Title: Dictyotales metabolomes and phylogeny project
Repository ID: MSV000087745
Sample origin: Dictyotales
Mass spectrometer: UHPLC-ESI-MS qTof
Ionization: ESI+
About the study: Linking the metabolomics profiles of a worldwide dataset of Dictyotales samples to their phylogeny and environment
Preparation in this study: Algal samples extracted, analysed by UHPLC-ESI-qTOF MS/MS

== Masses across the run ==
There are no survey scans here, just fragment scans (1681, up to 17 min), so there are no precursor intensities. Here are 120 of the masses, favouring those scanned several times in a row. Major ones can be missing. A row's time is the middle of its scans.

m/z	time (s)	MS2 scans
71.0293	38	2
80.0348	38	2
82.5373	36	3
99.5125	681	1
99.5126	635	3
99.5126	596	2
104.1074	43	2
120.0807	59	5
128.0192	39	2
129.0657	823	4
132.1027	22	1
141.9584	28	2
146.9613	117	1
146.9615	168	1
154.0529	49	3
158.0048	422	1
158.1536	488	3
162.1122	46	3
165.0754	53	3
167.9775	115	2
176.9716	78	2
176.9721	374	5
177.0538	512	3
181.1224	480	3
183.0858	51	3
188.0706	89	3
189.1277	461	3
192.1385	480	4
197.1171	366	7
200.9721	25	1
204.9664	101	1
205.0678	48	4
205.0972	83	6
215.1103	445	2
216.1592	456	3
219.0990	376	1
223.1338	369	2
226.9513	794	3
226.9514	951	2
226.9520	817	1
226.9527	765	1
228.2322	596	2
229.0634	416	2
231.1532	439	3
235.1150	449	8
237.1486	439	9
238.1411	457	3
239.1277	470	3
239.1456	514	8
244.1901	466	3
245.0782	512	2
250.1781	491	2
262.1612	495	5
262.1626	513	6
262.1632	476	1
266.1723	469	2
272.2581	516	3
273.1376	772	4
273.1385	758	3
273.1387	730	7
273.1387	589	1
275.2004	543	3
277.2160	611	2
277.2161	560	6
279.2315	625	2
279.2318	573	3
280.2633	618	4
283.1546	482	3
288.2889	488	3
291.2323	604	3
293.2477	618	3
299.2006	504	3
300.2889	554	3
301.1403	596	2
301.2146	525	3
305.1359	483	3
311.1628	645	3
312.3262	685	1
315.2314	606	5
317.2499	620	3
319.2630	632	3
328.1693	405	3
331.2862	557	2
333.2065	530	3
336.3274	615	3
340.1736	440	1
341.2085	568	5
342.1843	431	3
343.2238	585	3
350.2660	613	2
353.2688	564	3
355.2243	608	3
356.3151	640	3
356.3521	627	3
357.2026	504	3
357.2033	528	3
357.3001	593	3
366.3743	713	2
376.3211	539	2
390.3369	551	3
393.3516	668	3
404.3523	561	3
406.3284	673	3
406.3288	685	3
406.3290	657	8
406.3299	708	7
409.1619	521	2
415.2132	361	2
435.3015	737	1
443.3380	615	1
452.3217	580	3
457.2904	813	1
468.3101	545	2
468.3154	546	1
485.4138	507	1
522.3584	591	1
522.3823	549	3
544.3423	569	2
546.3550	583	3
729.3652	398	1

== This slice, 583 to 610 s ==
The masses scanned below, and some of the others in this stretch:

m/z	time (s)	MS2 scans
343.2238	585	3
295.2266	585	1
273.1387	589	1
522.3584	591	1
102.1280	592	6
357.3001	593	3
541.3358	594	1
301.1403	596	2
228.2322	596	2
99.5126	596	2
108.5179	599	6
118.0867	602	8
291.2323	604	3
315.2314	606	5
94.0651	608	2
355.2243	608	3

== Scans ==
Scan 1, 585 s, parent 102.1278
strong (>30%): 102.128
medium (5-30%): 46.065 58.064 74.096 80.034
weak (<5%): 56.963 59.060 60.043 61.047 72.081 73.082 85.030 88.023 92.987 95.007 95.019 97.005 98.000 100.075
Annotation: Likely formula C6H15N ([M+H]+, ion C6H16N+). A better scan would help confirm this.
Fragment ions: 46.065 C2H8N+ (loss of C4H8); 58.064 C3H8N+ (loss of C3H8); 72.081 C4H10N+ (loss of C2H6); 74.096 C4H12N+ (loss of C2H4); 102.128 C6H16N+ (precursor)
Possible structures for C6H15N [M+H]+ (probability): Triethylamine, CCN(CC)CC 46%; other 54%

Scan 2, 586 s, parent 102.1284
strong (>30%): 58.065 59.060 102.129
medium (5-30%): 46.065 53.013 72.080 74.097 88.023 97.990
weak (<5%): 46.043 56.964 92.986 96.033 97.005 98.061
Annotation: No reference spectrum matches. No confident formula. Precursor loses C2H4 to 74.097, C4H8 to 46.065. Small ions: 72.080 C4H10N+, 58.065 C3H8N+, 46.065 C2H8N+.

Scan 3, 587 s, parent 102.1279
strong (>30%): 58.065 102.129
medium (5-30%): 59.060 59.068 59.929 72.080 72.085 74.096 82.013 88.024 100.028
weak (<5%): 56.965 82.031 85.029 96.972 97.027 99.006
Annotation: Likely formula C6H15N ([M+H]+, ion C6H16N+).
Fragment ions: 58.065 C3H8N+ (loss of C3H8); 72.080 C4H10N+ (loss of C2H6); 74.096 C4H12N+ (loss of C2H4); 102.129 C6H16N+ (precursor)
Possible structures for C6H15N [M+H]+ (probability): Triethylamine, CCN(CC)CC 32%; hexylamine, CCCCCCN 25%; other 43%

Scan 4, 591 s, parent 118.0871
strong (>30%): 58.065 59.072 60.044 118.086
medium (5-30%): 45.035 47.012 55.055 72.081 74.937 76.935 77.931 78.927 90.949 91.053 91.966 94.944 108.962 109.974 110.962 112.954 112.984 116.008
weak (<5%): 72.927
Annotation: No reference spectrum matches. No confident formula. Precursor loses CH2O2 to 72.081. Small ions: 72.081 C4H10N+, 60.044 C2H6NO+, 58.065 C3H8N+.

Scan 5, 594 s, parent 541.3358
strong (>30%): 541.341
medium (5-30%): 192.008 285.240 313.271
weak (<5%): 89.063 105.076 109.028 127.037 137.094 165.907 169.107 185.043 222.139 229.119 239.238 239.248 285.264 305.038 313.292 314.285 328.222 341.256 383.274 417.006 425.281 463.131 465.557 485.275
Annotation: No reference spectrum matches. No confident formula. Precursor loses C4H8 to 485.275.

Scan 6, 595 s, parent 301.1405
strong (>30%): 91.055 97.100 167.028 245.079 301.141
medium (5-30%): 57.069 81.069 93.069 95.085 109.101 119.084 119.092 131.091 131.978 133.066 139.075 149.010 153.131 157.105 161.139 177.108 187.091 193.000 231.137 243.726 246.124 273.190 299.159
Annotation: Ion formula probably C16H22NaO4+.

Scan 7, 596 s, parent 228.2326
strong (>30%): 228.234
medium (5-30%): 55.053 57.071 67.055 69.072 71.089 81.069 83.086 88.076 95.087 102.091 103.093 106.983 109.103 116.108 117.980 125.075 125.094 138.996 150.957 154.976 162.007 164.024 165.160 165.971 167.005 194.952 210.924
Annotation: Composition C14H30NO+; not identified further. A better scan would help confirm this.

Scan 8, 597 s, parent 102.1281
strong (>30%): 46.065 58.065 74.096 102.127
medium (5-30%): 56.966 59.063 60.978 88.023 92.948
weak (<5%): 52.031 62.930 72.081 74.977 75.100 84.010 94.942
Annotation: [M+H]+ of C6H15N; best candidate, uncertain: Triethylamine, CCN(CC)CC. A better scan would help confirm this.
Fragment ions: 46.065 C2H8N+ (loss of C4H8); 58.065 C3H8N+ (loss of C3H8); 72.081 C4H10N+ (loss of C2H6); 74.096 C4H12N+ (loss of C2H4); 102.127 C6H16N+ (precursor)
Possible structures for C6H15N [M+H]+ (probability): Triethylamine, CCN(CC)CC 63%; other 37%

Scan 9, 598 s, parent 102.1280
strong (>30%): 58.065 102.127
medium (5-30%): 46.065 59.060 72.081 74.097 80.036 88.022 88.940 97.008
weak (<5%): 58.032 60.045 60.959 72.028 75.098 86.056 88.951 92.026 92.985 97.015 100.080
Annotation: [M+H]+ of C6H15N; best candidate, uncertain: Triethylamine, CCN(CC)CC. A better scan would help confirm this.
Fragment ions: 46.065 C2H8N+ (loss of C4H8); 58.065 C3H8N+ (loss of C3H8); 72.081 C4H10N+ (loss of C2H6); 74.097 C4H12N+ (loss of C2H4); 102.127 C6H16N+ (precursor)
Possible structures for C6H15N [M+H]+ (probability): Triethylamine, CCN(CC)CC 61%; other 39%

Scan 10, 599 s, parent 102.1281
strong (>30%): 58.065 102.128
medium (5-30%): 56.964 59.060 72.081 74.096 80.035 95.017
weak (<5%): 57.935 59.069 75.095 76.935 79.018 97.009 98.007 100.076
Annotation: [M+H]+ of C6H15N; best candidate, uncertain: Triethylamine, CCN(CC)CC.
Fragment ions: 58.065 C3H8N+ (loss of C3H8); 72.081 C4H10N+ (loss of C2H6); 74.096 C4H12N+ (loss of C2H4); 102.128 C6H16N+ (precursor)
Possible structures for C6H15N [M+H]+ (probability): Triethylamine, CCN(CC)CC 62%; other 38%

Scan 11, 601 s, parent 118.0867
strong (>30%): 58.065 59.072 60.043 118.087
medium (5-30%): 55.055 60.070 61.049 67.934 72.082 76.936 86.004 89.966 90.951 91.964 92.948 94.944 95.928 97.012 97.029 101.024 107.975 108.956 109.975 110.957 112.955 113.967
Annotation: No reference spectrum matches. No confident formula. Precursor loses CH2O2 to 72.082, C2H4O2 to 58.065. Small ions: 58.065 C3H8N+.

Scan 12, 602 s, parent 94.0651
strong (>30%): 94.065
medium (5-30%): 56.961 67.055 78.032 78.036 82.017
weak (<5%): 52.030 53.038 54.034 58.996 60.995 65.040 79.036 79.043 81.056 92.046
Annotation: Composition C6H8N+; not identified further.

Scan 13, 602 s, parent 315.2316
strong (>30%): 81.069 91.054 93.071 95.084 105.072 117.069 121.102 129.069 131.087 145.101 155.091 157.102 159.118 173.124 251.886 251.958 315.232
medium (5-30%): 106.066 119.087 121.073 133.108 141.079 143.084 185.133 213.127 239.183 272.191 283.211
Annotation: Composition C21H31O2+; not identified further.

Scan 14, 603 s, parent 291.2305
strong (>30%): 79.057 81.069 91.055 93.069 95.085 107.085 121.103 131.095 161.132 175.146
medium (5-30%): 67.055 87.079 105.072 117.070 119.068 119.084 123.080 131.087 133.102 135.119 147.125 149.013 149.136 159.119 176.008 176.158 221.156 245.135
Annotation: Composition C19H31O2+; not identified further. Much of the strong signal is not assigned to this ion.

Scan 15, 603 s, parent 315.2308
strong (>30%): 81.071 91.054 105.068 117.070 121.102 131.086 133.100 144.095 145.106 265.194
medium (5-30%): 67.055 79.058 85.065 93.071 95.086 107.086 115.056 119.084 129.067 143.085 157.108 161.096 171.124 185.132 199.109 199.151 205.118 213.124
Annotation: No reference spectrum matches. No confident formula. Small ions: 131.086 C10H11+, 117.070 C9H9+, 107.086 C8H11+, 95.086 C7H11+, 91.054 C7H7+, 85.065 C5H9O+, 67.055 C5H7+. Often a marker: 91.054 (benzyl or tropylium); isomers are possible.

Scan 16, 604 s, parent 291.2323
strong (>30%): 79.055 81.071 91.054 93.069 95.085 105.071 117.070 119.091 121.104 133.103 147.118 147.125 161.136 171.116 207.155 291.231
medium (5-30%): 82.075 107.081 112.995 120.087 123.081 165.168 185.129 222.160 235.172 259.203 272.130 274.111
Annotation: Ion formula probably C19H31O2+. Much of the strong signal is not assigned to this ion.

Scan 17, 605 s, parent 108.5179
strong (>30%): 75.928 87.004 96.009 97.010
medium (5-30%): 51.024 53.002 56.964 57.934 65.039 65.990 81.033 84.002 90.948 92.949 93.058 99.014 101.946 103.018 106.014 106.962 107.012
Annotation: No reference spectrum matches. No confident formula.

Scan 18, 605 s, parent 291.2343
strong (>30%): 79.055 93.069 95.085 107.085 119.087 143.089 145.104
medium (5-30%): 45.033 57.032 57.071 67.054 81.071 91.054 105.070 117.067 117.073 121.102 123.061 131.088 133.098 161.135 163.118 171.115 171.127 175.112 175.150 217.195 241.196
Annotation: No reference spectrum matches. No confident formula. Small ions: 121.102 C9H13+, 105.070 C8H9+, 91.054 C7H7+, 81.071 C6H9+, 79.055 C6H7+, 67.054 C5H7+, 57.071 C4H9+, 45.033 C2H5O+. Often a marker: 91.054 (benzyl or tropylium); isomers are possible.

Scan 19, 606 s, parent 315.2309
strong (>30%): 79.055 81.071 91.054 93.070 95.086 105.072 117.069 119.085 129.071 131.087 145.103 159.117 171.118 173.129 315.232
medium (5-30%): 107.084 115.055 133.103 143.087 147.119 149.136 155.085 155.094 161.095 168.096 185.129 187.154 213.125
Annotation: Composition C21H31O2+; not identified further. A better scan would help confirm this.

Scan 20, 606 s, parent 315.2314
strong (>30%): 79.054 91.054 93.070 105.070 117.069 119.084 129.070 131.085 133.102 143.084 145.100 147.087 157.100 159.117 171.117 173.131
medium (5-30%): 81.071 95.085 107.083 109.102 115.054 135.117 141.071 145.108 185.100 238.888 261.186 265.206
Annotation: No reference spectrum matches. No confident formula. Small ions: 171.117 C13H15+, 159.117 C12H15+, 135.117 C10H15+, 133.102 C10H13+, 129.070 C10H9+, 115.054 C9H7+, 109.102 C8H13+, 105.070 C8H9+, 95.085 C7H11+, 93.070 C7H9+, 91.054 C7H7+, 79.054 C6H7+. Often a marker: 91.054 (benzyl or tropylium); isomers are possible.

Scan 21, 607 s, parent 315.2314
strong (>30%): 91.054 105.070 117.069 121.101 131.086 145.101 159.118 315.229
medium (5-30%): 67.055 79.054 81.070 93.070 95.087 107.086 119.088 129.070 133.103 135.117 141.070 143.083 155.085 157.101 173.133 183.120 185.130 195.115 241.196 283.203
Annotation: Composition C21H31O2+; not identified further.
Fragment ions: 67.055 C5H7+; 79.054 C6H7+; 81.070 C6H9+; 91.054 C7H7+; 93.070 C7H9+; 95.087 C7H11+; 105.070 C8H9+; 107.086 C8H11+; 121.101 C9H13+; 129.070 C10H9+; 131.086 C10H11+; 135.117 C10H15+; 141.070 C11H9+; 145.101 C11H13+; 157.101 C12H13+; 173.133 C13H17+; 241.196 C18H25+ (loss of C3H6O2); 315.229 C21H31O2+ (precursor)

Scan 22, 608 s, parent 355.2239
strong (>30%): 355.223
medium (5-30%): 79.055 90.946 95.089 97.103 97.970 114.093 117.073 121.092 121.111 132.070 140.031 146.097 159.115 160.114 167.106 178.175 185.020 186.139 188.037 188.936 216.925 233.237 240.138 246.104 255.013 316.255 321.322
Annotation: Ion formula probably C21H32NaO3+.

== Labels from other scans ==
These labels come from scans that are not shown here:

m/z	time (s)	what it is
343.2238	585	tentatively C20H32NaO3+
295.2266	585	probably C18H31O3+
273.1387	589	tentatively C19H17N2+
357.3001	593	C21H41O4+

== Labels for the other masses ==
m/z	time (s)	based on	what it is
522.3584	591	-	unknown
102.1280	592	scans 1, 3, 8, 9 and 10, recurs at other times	tentatively Triethylamine, C6H15N [M+H]+, usually a lab contaminant (perhaps background, or a peak's tail)
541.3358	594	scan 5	unknown
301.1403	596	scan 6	tentatively C16H22NaO4+
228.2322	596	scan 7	probably C14H30NO+
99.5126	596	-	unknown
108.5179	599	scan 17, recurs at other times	unknown (perhaps background, or a peak's tail)
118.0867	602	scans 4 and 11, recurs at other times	unknown (perhaps background, or a peak's tail)
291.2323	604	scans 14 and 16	probably C19H31O2+ (the spectrum may be mixed)
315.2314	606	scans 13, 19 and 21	probably C21H31O2+
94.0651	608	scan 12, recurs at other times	probably C6H8N+ (perhaps background, or a peak's tail)
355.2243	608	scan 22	tentatively C21H32NaO3+